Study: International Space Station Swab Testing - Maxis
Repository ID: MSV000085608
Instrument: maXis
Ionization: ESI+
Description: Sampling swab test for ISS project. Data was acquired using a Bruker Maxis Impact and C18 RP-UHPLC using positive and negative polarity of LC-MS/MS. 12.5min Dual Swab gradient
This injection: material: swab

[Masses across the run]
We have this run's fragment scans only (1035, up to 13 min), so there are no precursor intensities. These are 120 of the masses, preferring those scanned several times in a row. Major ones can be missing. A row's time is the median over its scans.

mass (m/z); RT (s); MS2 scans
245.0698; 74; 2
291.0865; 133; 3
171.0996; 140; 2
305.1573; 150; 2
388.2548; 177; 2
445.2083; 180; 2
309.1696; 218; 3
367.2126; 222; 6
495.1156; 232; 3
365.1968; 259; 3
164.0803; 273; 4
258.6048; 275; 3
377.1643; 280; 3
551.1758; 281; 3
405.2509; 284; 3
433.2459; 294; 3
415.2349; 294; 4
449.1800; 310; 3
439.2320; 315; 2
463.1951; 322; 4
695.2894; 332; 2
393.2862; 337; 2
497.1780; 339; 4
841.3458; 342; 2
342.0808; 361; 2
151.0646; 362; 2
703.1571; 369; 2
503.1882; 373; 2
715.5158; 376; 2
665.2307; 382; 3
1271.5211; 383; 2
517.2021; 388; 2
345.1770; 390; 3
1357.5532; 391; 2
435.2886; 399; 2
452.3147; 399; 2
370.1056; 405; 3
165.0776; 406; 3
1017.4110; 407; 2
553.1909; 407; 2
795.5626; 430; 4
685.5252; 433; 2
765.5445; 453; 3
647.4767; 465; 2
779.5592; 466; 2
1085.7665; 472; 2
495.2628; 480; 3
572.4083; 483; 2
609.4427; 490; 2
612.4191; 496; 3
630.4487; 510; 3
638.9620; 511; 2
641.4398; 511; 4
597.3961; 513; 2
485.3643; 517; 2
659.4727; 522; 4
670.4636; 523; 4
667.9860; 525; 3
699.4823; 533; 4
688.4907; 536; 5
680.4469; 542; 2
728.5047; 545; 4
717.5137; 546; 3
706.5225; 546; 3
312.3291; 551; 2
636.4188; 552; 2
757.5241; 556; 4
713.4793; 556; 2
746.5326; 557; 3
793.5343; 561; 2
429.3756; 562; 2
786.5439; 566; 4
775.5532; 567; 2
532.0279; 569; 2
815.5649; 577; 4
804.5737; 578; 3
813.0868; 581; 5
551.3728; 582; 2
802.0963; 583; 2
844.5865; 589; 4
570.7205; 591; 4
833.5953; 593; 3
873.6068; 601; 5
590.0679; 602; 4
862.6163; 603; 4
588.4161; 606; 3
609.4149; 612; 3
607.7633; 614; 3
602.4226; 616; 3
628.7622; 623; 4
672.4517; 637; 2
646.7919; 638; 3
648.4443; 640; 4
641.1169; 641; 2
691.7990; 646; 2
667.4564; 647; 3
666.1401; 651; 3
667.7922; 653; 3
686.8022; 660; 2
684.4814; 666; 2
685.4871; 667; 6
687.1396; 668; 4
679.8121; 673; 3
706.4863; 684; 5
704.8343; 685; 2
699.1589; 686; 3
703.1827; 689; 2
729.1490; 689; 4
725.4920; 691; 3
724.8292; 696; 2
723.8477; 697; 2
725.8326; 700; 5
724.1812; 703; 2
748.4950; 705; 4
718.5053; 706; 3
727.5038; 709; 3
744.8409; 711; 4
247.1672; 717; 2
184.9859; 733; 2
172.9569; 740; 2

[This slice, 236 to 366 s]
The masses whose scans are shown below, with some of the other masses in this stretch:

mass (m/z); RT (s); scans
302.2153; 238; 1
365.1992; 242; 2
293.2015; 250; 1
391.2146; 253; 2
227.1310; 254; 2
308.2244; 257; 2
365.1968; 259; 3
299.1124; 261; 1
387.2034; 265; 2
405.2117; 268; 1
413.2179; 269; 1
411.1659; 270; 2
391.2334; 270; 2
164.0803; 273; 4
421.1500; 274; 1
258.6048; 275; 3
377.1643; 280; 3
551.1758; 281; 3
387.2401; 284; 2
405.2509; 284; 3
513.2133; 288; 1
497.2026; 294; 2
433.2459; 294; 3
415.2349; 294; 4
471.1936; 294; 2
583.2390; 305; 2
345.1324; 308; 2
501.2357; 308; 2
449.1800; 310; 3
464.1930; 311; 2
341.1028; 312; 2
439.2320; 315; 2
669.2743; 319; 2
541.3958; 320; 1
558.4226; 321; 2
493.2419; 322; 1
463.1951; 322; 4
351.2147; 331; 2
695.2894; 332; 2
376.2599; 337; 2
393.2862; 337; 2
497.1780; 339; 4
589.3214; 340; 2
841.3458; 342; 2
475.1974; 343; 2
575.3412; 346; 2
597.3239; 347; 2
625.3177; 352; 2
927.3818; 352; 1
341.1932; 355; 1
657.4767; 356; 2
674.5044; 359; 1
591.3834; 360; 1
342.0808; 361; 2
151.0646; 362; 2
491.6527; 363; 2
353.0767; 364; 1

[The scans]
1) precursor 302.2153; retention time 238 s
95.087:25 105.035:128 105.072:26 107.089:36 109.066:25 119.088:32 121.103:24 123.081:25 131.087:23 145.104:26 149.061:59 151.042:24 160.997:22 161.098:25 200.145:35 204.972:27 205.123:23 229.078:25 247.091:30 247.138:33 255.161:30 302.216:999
Low-mass fragments fit 121.103 C9H13+, 95.087 C7H11+. Ranked ion formulas (unconfirmed): C16H32NO2S+ 0.19.

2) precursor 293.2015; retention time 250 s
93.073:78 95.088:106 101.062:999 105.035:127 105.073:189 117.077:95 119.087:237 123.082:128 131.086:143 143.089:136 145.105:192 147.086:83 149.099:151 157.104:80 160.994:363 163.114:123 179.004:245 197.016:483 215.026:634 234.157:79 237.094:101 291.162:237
No confident match or formula.

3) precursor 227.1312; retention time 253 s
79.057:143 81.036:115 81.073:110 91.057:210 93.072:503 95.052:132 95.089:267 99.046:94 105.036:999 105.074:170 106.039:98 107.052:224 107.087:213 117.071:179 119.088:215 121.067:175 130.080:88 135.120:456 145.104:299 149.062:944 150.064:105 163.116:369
Losses from the precursor: CH2O2 + H2O to 163.116, C5H8O4 to 95.089, C6H10O4 to 81.073. Low-mass fragments fit 107.087 C8H11+.

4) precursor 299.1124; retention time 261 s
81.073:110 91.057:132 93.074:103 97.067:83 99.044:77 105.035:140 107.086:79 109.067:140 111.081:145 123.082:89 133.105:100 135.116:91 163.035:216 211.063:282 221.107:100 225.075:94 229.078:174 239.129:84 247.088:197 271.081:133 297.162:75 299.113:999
Losses from the precursor: C2H4 to 271.081, C6H8O6 to 123.082. Low-mass fragments fit 109.067 C7H9O+, 107.086 C8H11+, 97.067 C6H9O+.

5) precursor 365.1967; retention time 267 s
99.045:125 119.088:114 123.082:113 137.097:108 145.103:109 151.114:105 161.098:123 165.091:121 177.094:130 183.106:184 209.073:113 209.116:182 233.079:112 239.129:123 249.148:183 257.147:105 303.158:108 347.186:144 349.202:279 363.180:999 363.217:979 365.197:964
Best ion formula, uncertain: C20H29O6+.

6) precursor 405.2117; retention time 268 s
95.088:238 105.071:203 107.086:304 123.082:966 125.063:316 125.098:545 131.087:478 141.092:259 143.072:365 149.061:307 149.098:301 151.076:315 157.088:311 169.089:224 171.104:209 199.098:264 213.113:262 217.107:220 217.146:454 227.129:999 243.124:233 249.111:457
Best ion formula, uncertain: C19H33O9+.
Assigned peaks: m/z 105.071 C8H9+; m/z 107.086 C8H11+; m/z 123.082 C8H11O+; m/z 131.087 C10H11+; m/z 141.092 C8H13O2+; m/z 143.072 C7H11O3+; m/z 149.061 C9H9O2+; m/z 149.098 C10H13O+; m/z 151.076 C9H11O2+; m/z 199.098 C10H15O4+; m/z 213.113 C11H17O4+ (C8H16O5 lost); m/z 217.107 C10H17O5+ (C9H16O4 lost); m/z 217.146 C11H21O4+ (C8H12O5 lost); m/z 227.129 C12H19O4+ (C7H14O5 lost); m/z 243.124 C12H19O5+ (C7H14O4 lost)

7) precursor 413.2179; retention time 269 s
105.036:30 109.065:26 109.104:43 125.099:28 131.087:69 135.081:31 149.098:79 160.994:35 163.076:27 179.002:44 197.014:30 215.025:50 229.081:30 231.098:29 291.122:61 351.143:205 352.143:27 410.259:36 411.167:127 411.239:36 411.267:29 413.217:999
Best ion formula, uncertain: C19H34NaO8+. This ion alone may not settle the call.

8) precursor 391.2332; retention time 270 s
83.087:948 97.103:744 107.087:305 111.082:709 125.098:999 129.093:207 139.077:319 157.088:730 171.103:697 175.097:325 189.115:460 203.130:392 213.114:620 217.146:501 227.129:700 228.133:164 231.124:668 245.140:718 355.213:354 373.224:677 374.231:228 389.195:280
Best ion formula, uncertain: C19H35O8+.
Assigned peaks: m/z 83.087 C6H11+; m/z 97.103 C7H13+; m/z 107.087 C8H11+; m/z 111.082 C7H11O+; m/z 125.098 C8H13O+; m/z 129.093 C7H13O2+; m/z 139.077 C8H11O2+; m/z 157.088 C8H13O3+; m/z 171.103 C9H15O3+; m/z 175.097 C8H15O4+; m/z 203.130 C10H19O4+ (C9H16O4 lost); m/z 213.114 C11H17O4+ (C8H18O4 lost); m/z 217.146 C11H21O4+ (C8H14O4 lost); m/z 227.129 C12H19O4+ (C7H16O4 lost); m/z 231.124 C11H19O5+ (C8H16O3 lost); m/z 245.140 C12H21O5+ (C7H14O3 lost); m/z 355.213 C19H31O6+ (2 H2O lost); m/z 373.224 C19H33O7+ (H2O lost)

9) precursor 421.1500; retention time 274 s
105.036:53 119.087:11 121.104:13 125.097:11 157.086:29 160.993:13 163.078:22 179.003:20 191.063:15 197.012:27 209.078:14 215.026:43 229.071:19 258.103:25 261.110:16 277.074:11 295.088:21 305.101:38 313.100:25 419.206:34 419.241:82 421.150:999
Composition C19H26NaO9+; not identified further. This ion alone may not settle the call.

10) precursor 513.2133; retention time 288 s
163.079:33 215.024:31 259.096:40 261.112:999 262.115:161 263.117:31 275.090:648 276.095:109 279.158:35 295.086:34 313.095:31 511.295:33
Likely formula C26H34O9 ([M+Na]+, ion C26H34NaO9+). Confidence 0.86.

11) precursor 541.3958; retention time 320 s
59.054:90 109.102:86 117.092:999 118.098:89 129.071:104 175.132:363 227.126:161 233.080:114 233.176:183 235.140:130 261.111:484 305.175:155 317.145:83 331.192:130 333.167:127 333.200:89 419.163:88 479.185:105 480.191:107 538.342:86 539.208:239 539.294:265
Likely PPG (9), CC(O)COC(C)COC(C)COC(C)COC(C)COC(C)COC(C)COC(C)COC(C)CO (C27H56O10, [M+H]+).

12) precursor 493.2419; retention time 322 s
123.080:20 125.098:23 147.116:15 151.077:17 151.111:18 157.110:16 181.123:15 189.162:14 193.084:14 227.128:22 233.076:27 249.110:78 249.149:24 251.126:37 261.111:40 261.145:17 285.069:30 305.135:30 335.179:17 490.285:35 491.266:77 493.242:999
Likely formula C24H38O9 ([M+Na]+, ion C24H38NaO9+). A better scan would help confirm this. Confidence 0.71.
Assigned peaks: m/z 125.098 C8H13O+; m/z 151.077 C9H11O2+; m/z 181.123 C11H17O2+; m/z 193.084 C9H14NaO3+; m/z 261.145 C14H22NaO3+; m/z 305.135 C15H22NaO5+ (C9H16O4 lost); m/z 493.242 precursor

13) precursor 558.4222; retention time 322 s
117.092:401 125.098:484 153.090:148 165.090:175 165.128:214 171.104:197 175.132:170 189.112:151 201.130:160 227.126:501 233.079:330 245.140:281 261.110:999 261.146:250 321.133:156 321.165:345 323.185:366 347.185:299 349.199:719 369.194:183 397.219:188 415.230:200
Elutes with scan 11, and the two masses fit one molecule, C27H56O10, as [M+H]+ there and [M+NH4]+ here. The ion is then C27H60NO10+.

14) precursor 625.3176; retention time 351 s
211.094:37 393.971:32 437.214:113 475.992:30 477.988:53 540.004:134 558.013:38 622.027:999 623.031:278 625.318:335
Best ion formula, uncertain: C30H50NaO12+. This ion alone may not settle the call. Some main peaks are unassigned, so the spectrum may be mixed.

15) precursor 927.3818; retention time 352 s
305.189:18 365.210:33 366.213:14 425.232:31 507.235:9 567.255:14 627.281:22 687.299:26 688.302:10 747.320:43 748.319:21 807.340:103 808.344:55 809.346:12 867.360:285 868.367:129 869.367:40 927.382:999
Losses from the precursor: C2H4O2 to 867.360, C6H12O6 to 747.320.

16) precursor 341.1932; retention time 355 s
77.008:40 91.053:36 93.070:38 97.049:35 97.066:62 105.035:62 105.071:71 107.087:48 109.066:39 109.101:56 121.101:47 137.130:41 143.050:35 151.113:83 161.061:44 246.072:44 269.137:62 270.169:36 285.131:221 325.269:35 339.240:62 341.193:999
Losses from the precursor: C4H8 to 285.131. Low-mass fragments fit 107.087 C8H11+. Ranked ion formulas (unconfirmed): C18H29O6+ 0.12.

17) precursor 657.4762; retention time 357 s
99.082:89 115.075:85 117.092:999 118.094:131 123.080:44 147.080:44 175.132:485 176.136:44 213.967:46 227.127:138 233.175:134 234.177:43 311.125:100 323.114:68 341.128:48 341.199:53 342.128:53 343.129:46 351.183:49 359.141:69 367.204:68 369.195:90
Likely PPG (11), CC(O)COC(C)COC(C)COC(C)COC(C)COC(C)COC(C)COC(C)COC(C)COC(C)COC(C)CO (C33H68O12, [M+H]+). Confidence 0.77. Class: Organooxygen compounds. A better scan would help confirm this.
Possible structures for C33H68O12 [M+H]+ (probability): 77% PPG (11), CC(O)COC(C)COC(C)COC(C)COC(C)COC(C)COC(C)COC(C)COC(C)COC(C)COC(C)CO; 23% not listed
Assigned peaks: m/z 99.082 C6H11O+; m/z 115.075 C6H11O2+; m/z 117.092 C6H13O2+; m/z 123.080 C8H11O+; m/z 147.080 C10H11O+; m/z 175.132 C9H19O3+; m/z 227.127 C12H19O4+; m/z 233.175 C12H25O4+; m/z 341.199 C18H29O6+; m/z 351.183 C19H27O6+

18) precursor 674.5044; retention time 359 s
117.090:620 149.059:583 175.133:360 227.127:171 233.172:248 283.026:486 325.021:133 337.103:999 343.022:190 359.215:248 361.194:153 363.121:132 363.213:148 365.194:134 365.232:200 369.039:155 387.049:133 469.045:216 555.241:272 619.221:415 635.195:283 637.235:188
Appears at about the same time as scan 17, and the two masses fit one molecule, C33H68O12, as [M+H]+ there and [M+NH4]+ here. That would make the ion C33H72NO12+.

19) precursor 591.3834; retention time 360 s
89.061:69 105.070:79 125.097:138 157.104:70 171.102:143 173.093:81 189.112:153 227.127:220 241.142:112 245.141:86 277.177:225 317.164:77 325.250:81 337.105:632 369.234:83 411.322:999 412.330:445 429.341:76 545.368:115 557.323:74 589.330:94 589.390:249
Losses from the precursor: C6H12O6 to 411.322. Low-mass fragments fit 89.061 C4H9O2+.

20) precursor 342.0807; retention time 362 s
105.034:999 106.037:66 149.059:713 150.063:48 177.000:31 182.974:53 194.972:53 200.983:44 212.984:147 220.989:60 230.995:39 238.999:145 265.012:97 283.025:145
Probably not a sample metabolite as such: calcium adduct ion, CaC17H19N2OCl+. Confidence 0.55.

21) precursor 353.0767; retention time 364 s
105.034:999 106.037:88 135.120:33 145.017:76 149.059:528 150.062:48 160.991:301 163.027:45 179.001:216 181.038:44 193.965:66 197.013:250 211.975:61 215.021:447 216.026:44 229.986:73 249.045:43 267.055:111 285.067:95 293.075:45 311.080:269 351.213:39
Likely Diethylene glycol dibenzoate, O=C(OCCOCCOC(=O)c1ccccc1)c1ccccc1 (C18H18O5, [M+K]+).

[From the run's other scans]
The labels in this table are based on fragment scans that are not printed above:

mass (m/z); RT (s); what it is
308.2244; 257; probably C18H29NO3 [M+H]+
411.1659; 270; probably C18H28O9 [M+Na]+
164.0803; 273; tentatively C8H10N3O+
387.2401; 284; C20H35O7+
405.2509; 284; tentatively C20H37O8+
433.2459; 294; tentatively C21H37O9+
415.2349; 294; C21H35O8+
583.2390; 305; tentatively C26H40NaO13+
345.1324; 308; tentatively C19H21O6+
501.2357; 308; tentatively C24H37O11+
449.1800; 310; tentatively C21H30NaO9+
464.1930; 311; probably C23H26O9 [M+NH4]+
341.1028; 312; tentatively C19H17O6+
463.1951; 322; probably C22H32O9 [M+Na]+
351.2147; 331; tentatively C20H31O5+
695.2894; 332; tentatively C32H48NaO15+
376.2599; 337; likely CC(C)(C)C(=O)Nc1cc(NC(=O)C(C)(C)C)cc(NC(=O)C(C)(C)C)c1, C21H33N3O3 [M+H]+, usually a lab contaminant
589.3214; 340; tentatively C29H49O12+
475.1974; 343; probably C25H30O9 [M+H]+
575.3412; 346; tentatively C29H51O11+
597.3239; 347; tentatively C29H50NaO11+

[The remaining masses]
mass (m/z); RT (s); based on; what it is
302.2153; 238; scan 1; unknown
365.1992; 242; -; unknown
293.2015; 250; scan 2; unknown
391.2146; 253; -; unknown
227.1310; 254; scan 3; unknown
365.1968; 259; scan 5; tentatively C20H29O6+
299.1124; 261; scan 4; unknown
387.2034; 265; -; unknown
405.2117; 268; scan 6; tentatively C19H33O9+
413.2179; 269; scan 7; tentatively C19H34NaO8+
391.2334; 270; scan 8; tentatively C19H35O8+
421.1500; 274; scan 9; probably C19H26NaO9+
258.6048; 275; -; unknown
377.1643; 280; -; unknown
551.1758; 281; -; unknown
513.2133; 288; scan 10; probably C26H34O9 [M+Na]+
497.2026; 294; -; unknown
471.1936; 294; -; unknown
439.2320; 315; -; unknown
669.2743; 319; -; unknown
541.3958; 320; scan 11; likely PPG (9), C27H56O10 [M+H]+, usually a lab contaminant
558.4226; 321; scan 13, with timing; probably [M+NH4]+ of the molecule that gives 541.3958 (likely PPG (9)), usually a lab contaminant
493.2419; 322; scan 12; probably C24H38O9 [M+Na]+
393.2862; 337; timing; probably [M+NH4]+ of the molecule that gives 376.2599 (C21H33N3O3), usually a lab contaminant
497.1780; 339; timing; probably [M+Na]+ of the molecule that gives 475.1974 (C25H30O9)
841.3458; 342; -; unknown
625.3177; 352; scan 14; tentatively C30H50NaO12+ (the spectrum may be mixed)
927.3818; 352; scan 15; unknown
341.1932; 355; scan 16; unknown
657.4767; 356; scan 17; likely PPG (11), C33H68O12 [M+H]+, usually a lab contaminant
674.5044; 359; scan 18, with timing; probably [M+NH4]+ of the molecule that gives 657.4767 (likely PPG (11)), usually a lab contaminant
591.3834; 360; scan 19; unknown
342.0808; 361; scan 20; probably a calcium adduct ion
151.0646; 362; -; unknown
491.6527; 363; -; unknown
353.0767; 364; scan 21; likely Diethylene glycol dibenzoate, C18H18O5 [M+K]+, usually a lab contaminant

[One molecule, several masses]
- At 320 s, 2 masses probably come from one molecule, likely PPG (9) (C27H56O10), usually a lab contaminant: 541.3958 [M+H]+ and 558.4226 [M+NH4]+.
- At 337 s, 2 masses probably come from one molecule, likely CC(C)(C)C(=O)Nc1cc(NC(=O)C(C)(C)C)cc(NC(=O)C(C)(C)C)c1 (C21H33N3O3), usually a lab contaminant: 376.2599 [M+H]+ and 393.2862 [M+NH4]+.
- At 343 s, 2 masses probably come from one molecule, C25H30O9: 475.1974 [M+H]+ and 497.1780 [M+Na]+.
- At 356 s, 2 masses probably come from one molecule, likely PPG (11) (C33H68O12), usually a lab contaminant: 657.4767 [M+H]+ and 674.5044 [M+NH4]+.